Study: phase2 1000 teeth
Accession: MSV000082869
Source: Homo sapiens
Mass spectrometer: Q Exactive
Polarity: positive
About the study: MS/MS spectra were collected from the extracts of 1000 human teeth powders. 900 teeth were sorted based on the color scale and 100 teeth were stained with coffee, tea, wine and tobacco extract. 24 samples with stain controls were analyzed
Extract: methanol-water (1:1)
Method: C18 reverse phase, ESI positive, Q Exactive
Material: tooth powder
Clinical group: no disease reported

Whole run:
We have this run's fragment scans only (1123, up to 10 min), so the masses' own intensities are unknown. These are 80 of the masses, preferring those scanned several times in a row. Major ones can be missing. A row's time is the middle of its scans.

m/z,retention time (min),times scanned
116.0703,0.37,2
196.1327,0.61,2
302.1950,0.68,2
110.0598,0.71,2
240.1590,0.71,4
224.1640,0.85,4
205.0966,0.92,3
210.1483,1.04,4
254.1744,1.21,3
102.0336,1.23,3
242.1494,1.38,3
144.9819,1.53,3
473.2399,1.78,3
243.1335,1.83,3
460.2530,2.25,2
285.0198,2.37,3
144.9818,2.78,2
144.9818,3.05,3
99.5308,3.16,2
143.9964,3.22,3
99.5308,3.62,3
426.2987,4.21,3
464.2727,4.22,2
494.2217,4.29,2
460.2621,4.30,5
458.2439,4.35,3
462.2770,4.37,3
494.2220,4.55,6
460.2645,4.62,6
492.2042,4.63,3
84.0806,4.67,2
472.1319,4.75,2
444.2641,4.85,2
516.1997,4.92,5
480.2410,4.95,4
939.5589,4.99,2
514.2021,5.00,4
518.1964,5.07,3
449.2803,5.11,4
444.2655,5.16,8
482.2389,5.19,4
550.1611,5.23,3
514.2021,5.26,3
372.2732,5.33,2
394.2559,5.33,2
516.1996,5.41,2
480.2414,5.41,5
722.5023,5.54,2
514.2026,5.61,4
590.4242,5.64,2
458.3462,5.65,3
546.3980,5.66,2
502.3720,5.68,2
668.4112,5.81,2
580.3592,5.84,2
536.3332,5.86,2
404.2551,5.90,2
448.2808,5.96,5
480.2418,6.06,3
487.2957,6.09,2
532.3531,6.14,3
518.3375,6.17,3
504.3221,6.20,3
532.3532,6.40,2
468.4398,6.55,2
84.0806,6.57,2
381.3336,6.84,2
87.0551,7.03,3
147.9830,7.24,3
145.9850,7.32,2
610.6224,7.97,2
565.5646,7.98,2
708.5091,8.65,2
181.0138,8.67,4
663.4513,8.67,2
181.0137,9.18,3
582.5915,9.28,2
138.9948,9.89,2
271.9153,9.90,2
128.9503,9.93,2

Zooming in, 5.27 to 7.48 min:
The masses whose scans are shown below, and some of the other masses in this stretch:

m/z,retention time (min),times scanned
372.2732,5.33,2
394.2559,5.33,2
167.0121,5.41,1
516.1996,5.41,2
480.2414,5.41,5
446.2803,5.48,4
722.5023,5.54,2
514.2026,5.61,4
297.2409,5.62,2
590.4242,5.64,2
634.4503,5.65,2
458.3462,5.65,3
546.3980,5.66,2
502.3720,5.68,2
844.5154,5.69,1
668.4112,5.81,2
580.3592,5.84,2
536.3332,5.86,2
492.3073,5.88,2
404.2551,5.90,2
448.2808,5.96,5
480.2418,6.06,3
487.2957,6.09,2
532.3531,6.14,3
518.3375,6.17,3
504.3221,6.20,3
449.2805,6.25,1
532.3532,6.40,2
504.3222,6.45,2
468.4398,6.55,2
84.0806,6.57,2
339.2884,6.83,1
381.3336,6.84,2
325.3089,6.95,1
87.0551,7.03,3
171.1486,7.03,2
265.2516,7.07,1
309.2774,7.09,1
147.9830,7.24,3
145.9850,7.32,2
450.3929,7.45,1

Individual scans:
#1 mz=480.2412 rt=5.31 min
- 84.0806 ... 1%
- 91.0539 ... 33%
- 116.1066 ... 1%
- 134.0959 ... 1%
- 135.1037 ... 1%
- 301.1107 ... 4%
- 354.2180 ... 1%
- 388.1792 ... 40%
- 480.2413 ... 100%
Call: Tentative formulas, best first: C21H38NO11+, score 0.77. Under C21H38NO11+: peaks explained: 388.1792 C14H30NO11+, 301.1107 C10H21O10+, 91.0539 C7H7+. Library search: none.

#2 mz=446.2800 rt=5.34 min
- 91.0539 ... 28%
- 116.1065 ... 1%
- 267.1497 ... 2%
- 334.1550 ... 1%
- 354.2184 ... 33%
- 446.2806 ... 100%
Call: Tentatively Strepthonium A, CC(C)(C)CC(C)(C)c1ccc(OCCOCC[N+](C)(C)Cc2ccccc2)c(Cl)c1 (C27H41ClNO2, [M]+). (p = 0.65). Class: Benzene and substituted derivatives.
Assigned peaks: m/z 91.0539 C7H7+; m/z 267.1497 C16H24ClO+; m/z 354.2184 C20H33ClNO2+ (C7H8 lost); m/z 446.2806 precursor
Candidates for C27H41ClNO2 [M]+, with the chance of each: Strepthonium A, CC(C)(C)CC(C)(C)c1ccc(OCCOCC[N+](C)(C)Cc2ccccc2)c(Cl)c1 (0.65); none of these (0.35)

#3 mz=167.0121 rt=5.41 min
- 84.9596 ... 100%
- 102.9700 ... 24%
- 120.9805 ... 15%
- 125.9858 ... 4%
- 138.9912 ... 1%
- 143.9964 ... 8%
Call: Reads as inorganic or metal-containing ion. (p = 0.80)

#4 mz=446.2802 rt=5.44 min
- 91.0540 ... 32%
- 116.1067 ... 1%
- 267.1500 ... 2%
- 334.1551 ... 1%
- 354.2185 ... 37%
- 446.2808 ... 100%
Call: Tentatively Strepthonium A, CC(C)(C)CC(C)(C)c1ccc(OCCOCC[N+](C)(C)Cc2ccccc2)c(Cl)c1 (C27H41ClNO2, [M]+). (p = 0.65). Class: Benzene and substituted derivatives.
Assigned peaks: m/z 91.0540 C7H7+; m/z 267.1500 C16H24ClO+; m/z 354.2185 C20H33ClNO2+ (C7H8 lost); m/z 446.2808 precursor
Candidates for C27H41ClNO2 [M]+, with the chance of each: Strepthonium A, CC(C)(C)CC(C)(C)c1ccc(OCCOCC[N+](C)(C)Cc2ccccc2)c(Cl)c1 (0.65); none of these (0.35)

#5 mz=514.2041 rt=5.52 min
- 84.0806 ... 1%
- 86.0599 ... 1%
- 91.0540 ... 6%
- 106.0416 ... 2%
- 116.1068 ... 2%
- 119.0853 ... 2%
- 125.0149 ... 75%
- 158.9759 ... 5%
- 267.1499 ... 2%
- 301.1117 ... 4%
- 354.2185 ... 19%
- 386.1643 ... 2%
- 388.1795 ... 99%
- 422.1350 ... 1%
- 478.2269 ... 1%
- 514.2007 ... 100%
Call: Small ions: 91.0540 C7H7+. Tentative formulas, best first: C20H37NO12P+, score 0.31. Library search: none.

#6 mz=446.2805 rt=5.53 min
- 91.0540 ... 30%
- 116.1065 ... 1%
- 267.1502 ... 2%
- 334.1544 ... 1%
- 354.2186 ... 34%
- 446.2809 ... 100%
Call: Tentatively Strepthonium A, CC(C)(C)CC(C)(C)c1ccc(OCCOCC[N+](C)(C)Cc2ccccc2)c(Cl)c1 (C27H41ClNO2, [M]+). (p = 0.65). Class: Benzene and substituted derivatives.
Assigned peaks: m/z 91.0540 C7H7+; m/z 267.1502 C16H24ClO+; m/z 354.2186 C20H33ClNO2+ (C7H8 lost); m/z 446.2809 precursor
Candidates for C27H41ClNO2 [M]+, with the chance of each: Strepthonium A, CC(C)(C)CC(C)(C)c1ccc(OCCOCC[N+](C)(C)Cc2ccccc2)c(Cl)c1 (0.65); none of these (0.35)

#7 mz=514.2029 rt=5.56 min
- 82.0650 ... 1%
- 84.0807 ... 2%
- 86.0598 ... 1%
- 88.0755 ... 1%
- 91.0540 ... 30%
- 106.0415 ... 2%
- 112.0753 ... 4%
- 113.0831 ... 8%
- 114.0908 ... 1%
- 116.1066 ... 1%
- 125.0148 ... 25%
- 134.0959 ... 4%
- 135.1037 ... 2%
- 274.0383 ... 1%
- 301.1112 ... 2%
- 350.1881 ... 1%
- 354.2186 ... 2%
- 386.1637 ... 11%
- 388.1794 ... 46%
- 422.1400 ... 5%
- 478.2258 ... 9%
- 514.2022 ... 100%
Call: Losses from the precursor: HCl to 478.2258. Small ions: 134.0959 C9H12N+, 91.0540 C7H7+. Possible markers: 91.0540 (benzyl or tropylium). No formula scored well. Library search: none.

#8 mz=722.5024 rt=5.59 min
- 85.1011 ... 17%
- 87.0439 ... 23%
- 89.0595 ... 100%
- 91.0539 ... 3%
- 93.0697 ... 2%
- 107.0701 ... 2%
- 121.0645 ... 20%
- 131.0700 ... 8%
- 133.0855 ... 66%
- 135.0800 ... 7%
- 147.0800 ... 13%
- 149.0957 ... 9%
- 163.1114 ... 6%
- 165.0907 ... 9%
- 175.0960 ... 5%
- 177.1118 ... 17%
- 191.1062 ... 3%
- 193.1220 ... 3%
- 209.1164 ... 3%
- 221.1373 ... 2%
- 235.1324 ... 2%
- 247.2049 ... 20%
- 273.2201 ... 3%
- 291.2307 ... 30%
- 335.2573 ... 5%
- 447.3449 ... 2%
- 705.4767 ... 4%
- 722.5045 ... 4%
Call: [M+NH4]+ of C37H68O12; a weak lead is CCCCCCCCCc1ccc(OCCOCCOCCOCCOCCOCCOCCOCCOCCOCCOCCO)cc1 or something close to it. (p = 0.52). Class: Phenol ethers.
Assigned peaks: m/z 85.1011 C6H13+; m/z 87.0439 C4H7O2+; m/z 89.0595 C4H9O2+; m/z 121.0645 C8H9O+; m/z 131.0700 C6H11O3+; m/z 133.0855 C6H13O3+; m/z 135.0800 C9H11O+; m/z 147.0800 C10H11O+; m/z 149.0957 C10H13O+; m/z 163.1114 C11H15O+; m/z 165.0907 C10H13O2+; m/z 175.0960 C8H15O4+; m/z 177.1118 C8H17O4+; m/z 247.2049 C17H27O+; m/z 291.2307 C19H31O2+; m/z 335.2573 C21H35O3+; m/z 705.4767 C37H69O12+ (NH3 lost); m/z 722.5045 precursor
Candidates for C37H68O12 [M+NH4]+, with the chance of each: CCCCCCCCCc1ccc(OCCOCCOCCOCCOCCOCCOCCOCCOCCOCCOCCO)cc1 (0.37); CCCCCCC(C)(C)c1ccc(OCCOCCOCCOCCOCCOCCOCCOCCOCCOCCOCCO)cc1 (0.11); CCC(C)CCC(CC)c1ccc(OCCOCCOCCOCCOCCOCCOCCOCCOCCOCCOCCO)cc1 (0.06); none of these (0.46)

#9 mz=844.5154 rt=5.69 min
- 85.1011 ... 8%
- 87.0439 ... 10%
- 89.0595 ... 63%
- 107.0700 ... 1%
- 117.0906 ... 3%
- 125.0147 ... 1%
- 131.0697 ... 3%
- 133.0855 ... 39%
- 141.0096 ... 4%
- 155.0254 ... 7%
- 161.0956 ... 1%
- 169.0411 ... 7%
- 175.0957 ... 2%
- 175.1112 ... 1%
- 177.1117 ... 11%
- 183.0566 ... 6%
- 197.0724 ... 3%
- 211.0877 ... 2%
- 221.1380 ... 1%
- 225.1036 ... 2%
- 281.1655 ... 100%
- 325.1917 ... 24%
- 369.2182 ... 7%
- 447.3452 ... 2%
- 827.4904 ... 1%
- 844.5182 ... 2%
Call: Small ions: 89.0595 C4H9O2+, 87.0439 C4H7O2+, 85.1011 C6H13+. Possible markers: 89.0595 (polyethylene glycol unit). No formula scored well. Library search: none.

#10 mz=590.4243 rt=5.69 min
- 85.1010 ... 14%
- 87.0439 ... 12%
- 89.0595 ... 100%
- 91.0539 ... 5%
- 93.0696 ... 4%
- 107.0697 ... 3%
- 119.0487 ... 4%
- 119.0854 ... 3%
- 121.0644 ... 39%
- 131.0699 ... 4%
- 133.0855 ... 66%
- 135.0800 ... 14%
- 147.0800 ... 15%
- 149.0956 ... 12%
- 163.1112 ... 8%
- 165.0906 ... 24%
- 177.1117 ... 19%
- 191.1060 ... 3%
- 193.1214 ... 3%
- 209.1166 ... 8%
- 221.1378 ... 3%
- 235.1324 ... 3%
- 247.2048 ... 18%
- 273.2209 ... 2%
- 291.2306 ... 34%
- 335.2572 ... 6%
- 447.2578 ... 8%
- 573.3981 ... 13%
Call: [M+NH4]+ of C31H56O9; a weak lead is CCCCCCCCCc1ccc(OCCOCCOCCOCCOCCOCCOCCOCCO)cc1 or something close to it. (p = 0.52). Class: Phenol ethers.
Assigned peaks: m/z 85.1010 C6H13+; m/z 87.0439 C4H7O2+; m/z 91.0539 C7H7+; m/z 93.0696 C7H9+; m/z 119.0487 C8H7O+; m/z 121.0644 C8H9O+; m/z 131.0699 C6H11O3+; m/z 135.0800 C9H11O+; m/z 147.0800 C10H11O+; m/z 149.0956 C10H13O+; m/z 163.1112 C11H15O+; m/z 165.0906 C10H13O2+; m/z 209.1166 C12H17O3+; m/z 247.2048 C17H27O+; m/z 291.2306 C19H31O2+; m/z 447.2578 C22H39O9+; m/z 573.3981 C31H57O9+ (NH3 lost)
Candidates for C31H56O9 [M+NH4]+, with the chance of each: CCCCCCCCCc1ccc(OCCOCCOCCOCCOCCOCCOCCOCCO)cc1 (0.30); CCCCCCC(C)(C)c1ccc(OCCOCCOCCOCCOCCOCCOCCOCCO)cc1 (0.20); none of these (0.50)

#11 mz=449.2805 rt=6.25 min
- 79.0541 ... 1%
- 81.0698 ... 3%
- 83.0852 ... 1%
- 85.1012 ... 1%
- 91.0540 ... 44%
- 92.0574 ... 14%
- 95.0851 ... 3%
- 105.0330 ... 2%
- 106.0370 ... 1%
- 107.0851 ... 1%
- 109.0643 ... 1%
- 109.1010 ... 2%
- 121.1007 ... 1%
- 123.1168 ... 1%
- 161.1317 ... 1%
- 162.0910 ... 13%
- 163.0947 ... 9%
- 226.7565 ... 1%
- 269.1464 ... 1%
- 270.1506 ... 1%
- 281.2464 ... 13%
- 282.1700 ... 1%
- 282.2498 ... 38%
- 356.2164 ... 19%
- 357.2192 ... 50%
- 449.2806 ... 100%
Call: Small ions: 95.0851 C7H11+, 91.0540 C7H7+, 81.0698 C6H9+. Possible markers: 91.0540 (benzyl or tropylium). No formula scored well. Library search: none.

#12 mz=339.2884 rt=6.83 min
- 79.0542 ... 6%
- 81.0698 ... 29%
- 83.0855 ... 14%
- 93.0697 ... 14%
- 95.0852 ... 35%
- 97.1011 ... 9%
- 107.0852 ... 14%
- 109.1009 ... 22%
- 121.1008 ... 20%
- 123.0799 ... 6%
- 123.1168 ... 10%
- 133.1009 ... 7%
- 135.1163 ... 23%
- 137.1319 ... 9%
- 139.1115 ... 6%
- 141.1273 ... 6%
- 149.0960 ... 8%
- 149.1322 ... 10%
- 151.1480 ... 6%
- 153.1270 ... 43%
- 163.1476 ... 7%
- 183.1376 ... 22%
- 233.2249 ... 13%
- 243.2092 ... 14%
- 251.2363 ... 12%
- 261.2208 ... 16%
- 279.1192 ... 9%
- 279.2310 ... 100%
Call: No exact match. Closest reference: FA 18:2;O ([M+H]+ 297.2424), shifted by +42.0470 (+C3H6). Formula C21H38O3, [M+H]+. Treat the relationship as a lead only.
Assigned peaks: m/z 79.0542 C6H7+; m/z 81.0698 C6H9+; m/z 83.0855 C6H11+; m/z 93.0697 C7H9+; m/z 95.0852 C7H11+; m/z 97.1011 C7H13+; m/z 107.0852 C8H11+; m/z 109.1009 C8H13+; m/z 121.1008 C9H13+; m/z 123.1168 C9H15+; m/z 133.1009 C10H13+; m/z 135.1163 C10H15+; m/z 137.1319 C10H17+; m/z 139.1115 C9H15O+; m/z 141.1273 C9H17O+; m/z 149.1322 C11H17+; m/z 151.1480 C11H19+; m/z 153.1270 C10H17O+; m/z 163.1476 C12H19+; m/z 183.1376 C11H19O2+; m/z 233.2249 C17H29+; m/z 243.2092 C18H27+; m/z 251.2363 C17H31O+ (C4H8O2 lost); m/z 261.2208 C18H29O+; m/z 279.2310 C18H31O2+ (C3H8O lost)

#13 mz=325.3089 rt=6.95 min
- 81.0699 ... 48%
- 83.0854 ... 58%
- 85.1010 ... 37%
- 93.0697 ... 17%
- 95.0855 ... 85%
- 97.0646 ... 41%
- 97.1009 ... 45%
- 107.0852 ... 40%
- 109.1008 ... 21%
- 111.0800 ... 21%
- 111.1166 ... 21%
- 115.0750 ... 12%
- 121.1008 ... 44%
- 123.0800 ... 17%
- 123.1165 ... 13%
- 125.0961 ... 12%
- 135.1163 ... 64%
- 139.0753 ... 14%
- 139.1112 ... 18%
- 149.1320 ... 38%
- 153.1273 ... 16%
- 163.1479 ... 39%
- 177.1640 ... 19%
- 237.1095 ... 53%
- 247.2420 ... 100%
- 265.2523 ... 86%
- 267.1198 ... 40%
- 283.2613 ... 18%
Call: Likely formula C21H40O2 ([M+H]+, ion C21H41O2+). (p = 0.79). Class: Fatty Acyls.
Assigned peaks: m/z 81.0699 C6H9+; m/z 83.0854 C6H11+; m/z 85.1010 C6H13+; m/z 93.0697 C7H9+; m/z 95.0855 C7H11+; m/z 97.0646 C6H9O+; m/z 97.1009 C7H13+; m/z 107.0852 C8H11+; m/z 109.1008 C8H13+; m/z 111.0800 C7H11O+; m/z 111.1166 C8H15+; m/z 115.0750 C6H11O2+; m/z 121.1008 C9H13+; m/z 123.0800 C8H11O+; m/z 123.1165 C9H15+; m/z 125.0961 C8H13O+; m/z 135.1163 C10H15+; m/z 139.1112 C9H15O+; m/z 149.1320 C11H17+; m/z 153.1273 C10H17O+; m/z 163.1479 C12H19+; m/z 177.1640 C13H21+; m/z 247.2420 C18H31+; m/z 265.2523 C18H33O+ (C3H8O lost); m/z 283.2613 C18H35O2+ (C3H6 lost)

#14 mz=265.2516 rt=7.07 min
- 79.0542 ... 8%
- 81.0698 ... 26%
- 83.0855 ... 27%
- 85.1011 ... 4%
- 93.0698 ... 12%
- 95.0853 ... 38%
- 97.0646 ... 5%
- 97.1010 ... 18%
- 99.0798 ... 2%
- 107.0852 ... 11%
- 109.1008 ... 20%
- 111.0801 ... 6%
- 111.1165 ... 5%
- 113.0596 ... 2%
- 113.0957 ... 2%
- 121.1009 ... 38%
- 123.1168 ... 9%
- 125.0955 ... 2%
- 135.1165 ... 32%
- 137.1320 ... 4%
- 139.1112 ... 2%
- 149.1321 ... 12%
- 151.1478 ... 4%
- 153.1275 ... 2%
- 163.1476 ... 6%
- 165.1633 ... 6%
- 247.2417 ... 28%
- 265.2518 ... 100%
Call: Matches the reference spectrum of FA 18:1: C18H34O2, ion [M+H-H2O]+. The chain is known only by its carbons and double bonds.
Assigned peaks: m/z 79.0542 C6H7+; m/z 81.0698 C6H9+; m/z 83.0855 C6H11+; m/z 85.1011 C6H13+; m/z 93.0698 C7H9+; m/z 95.0853 C7H11+; m/z 97.0646 C6H9O+; m/z 97.1010 C7H13+; m/z 99.0798 C6H11O+; m/z 107.0852 C8H11+; m/z 109.1008 C8H13+; m/z 111.0801 C7H11O+; m/z 111.1165 C8H15+; m/z 121.1009 C9H13+; m/z 123.1168 C9H15+; m/z 125.0955 C8H13O+; m/z 135.1165 C10H15+; m/z 137.1320 C10H17+; m/z 139.1112 C9H15O+; m/z 149.1321 C11H17+; m/z 151.1478 C11H19+; m/z 153.1275 C10H17O+; m/z 163.1476 C12H19+; m/z 165.1633 C12H21+; m/z 247.2417 C18H31+ (H2O lost); m/z 265.2518 precursor

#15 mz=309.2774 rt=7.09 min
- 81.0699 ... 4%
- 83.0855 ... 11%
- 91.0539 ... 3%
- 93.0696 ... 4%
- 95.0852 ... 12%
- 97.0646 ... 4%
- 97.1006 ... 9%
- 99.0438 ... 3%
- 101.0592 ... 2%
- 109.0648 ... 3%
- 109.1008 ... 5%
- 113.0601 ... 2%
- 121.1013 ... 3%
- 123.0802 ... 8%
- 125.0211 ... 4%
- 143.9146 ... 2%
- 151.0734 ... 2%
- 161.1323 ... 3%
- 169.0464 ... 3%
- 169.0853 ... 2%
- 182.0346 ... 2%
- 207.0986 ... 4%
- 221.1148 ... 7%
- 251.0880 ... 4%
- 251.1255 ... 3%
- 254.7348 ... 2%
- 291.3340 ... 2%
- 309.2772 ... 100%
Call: Ion formula C20H37O2+; adduct and structure open. (p = 0.98).
Assigned peaks: m/z 81.0699 C6H9+; m/z 83.0855 C6H11+; m/z 91.0539 C7H7+; m/z 93.0696 C7H9+; m/z 95.0852 C7H11+; m/z 97.0646 C6H9O+; m/z 97.1006 C7H13+; m/z 99.0438 C5H7O2+; m/z 101.0592 C5H9O2+; m/z 109.0648 C7H9O+; m/z 109.1008 C8H13+; m/z 113.0601 C6H9O2+; m/z 121.1013 C9H13+; m/z 123.0802 C8H11O+; m/z 161.1323 C12H17+; m/z 309.2772 precursor

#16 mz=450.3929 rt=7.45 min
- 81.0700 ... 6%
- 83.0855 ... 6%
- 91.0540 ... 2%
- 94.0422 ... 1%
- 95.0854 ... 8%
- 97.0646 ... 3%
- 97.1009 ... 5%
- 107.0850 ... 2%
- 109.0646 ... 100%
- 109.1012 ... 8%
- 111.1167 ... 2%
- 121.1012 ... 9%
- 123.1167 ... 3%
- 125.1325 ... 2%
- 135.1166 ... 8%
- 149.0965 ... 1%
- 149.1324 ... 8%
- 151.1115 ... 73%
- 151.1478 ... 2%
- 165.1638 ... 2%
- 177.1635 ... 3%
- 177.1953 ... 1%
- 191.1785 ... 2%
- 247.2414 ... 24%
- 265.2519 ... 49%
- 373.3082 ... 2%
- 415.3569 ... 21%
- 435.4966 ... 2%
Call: Likely formula C28H48O3 ([M+NH4]+, ion C28H52NO3+). (p = 0.98).
Assigned peaks: m/z 81.0700 C6H9+; m/z 83.0855 C6H11+; m/z 95.0854 C7H11+; m/z 97.1009 C7H13+; m/z 109.0646 C7H9O+; m/z 109.1012 C8H13+; m/z 121.1012 C9H13+; m/z 135.1166 C10H15+; m/z 149.1324 C11H17+; m/z 151.1115 C10H15O+; m/z 247.2414 C18H31+; m/z 265.2519 C18H33O+; m/z 415.3569 C28H47O2+ (H2O + NH3 lost)

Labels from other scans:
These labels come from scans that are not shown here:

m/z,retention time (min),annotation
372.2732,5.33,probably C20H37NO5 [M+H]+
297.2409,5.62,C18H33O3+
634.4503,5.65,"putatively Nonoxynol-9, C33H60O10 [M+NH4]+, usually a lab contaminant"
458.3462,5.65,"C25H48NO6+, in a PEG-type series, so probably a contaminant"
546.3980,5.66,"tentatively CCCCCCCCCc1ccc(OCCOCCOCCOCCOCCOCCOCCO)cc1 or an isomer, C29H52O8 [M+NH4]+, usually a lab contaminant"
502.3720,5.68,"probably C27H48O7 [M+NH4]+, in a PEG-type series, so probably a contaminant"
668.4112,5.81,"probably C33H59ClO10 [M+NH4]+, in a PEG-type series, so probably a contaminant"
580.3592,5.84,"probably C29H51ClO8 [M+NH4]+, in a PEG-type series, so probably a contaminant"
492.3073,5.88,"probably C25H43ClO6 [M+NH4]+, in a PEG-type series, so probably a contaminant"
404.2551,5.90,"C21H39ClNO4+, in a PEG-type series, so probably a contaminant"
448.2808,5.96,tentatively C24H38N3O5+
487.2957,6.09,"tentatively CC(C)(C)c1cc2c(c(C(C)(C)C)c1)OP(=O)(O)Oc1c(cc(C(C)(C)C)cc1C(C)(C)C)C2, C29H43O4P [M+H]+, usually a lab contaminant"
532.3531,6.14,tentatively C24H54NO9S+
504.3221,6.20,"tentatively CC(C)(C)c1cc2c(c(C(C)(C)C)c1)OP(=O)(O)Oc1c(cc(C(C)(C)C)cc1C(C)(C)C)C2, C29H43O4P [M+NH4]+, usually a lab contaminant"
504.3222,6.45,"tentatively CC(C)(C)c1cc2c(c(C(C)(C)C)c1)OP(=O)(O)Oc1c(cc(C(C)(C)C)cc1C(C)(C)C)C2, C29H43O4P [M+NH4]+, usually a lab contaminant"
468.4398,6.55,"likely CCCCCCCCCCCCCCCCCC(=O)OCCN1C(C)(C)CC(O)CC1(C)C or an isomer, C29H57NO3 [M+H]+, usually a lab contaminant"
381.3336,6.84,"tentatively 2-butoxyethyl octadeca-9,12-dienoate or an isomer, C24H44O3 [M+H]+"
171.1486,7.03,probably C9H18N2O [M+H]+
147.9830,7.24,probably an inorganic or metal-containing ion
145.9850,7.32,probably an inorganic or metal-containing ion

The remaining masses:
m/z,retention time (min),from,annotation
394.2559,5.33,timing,probably [M+Na]+ of the molecule that gives 372.2732 (C20H37NO5)
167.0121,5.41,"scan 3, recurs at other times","probably an inorganic or metal-containing ion (perhaps background, or a peak's tail)"
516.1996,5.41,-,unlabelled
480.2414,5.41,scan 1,unlabelled
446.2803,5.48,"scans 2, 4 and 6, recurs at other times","tentatively Strepthonium A, C27H41ClNO2 [M]+ (perhaps background, or a peak's tail)"
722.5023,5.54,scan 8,"tentatively CCCCCCCCCc1ccc(OCCOCCOCCOCCOCCOCCOCCOCCOCCOCCOCCO)cc1 or an isomer, C37H68O12 [M+NH4]+, usually a lab contaminant"
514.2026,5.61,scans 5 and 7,unlabelled
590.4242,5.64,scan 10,"tentatively CCCCCCCCCc1ccc(OCCOCCOCCOCCOCCOCCOCCOCCO)cc1 or an isomer, C31H56O9 [M+NH4]+, usually a lab contaminant"
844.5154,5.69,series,"probably a PEG-type polymer or detergent, in a series with steps of C2H4O"
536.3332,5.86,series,"probably a PEG-type polymer or detergent, in a series with steps of C2H4O"
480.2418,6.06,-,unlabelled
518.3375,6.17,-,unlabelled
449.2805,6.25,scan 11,unlabelled
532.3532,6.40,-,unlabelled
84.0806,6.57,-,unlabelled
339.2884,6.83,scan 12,probably C21H38O3 [M+H]+
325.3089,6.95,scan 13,probably C21H40O2 [M+H]+
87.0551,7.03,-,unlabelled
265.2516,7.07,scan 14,"putatively FA 18:1, C18H34O2 [M+H-H2O]+"
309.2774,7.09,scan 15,C20H37O2+
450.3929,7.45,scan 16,probably C28H48O3 [M+NH4]+

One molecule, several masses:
- At 5.33 min, 2 masses probably come from one molecule, C20H37NO5: 372.2732 [M+H]+ and 394.2559 [M+Na]+.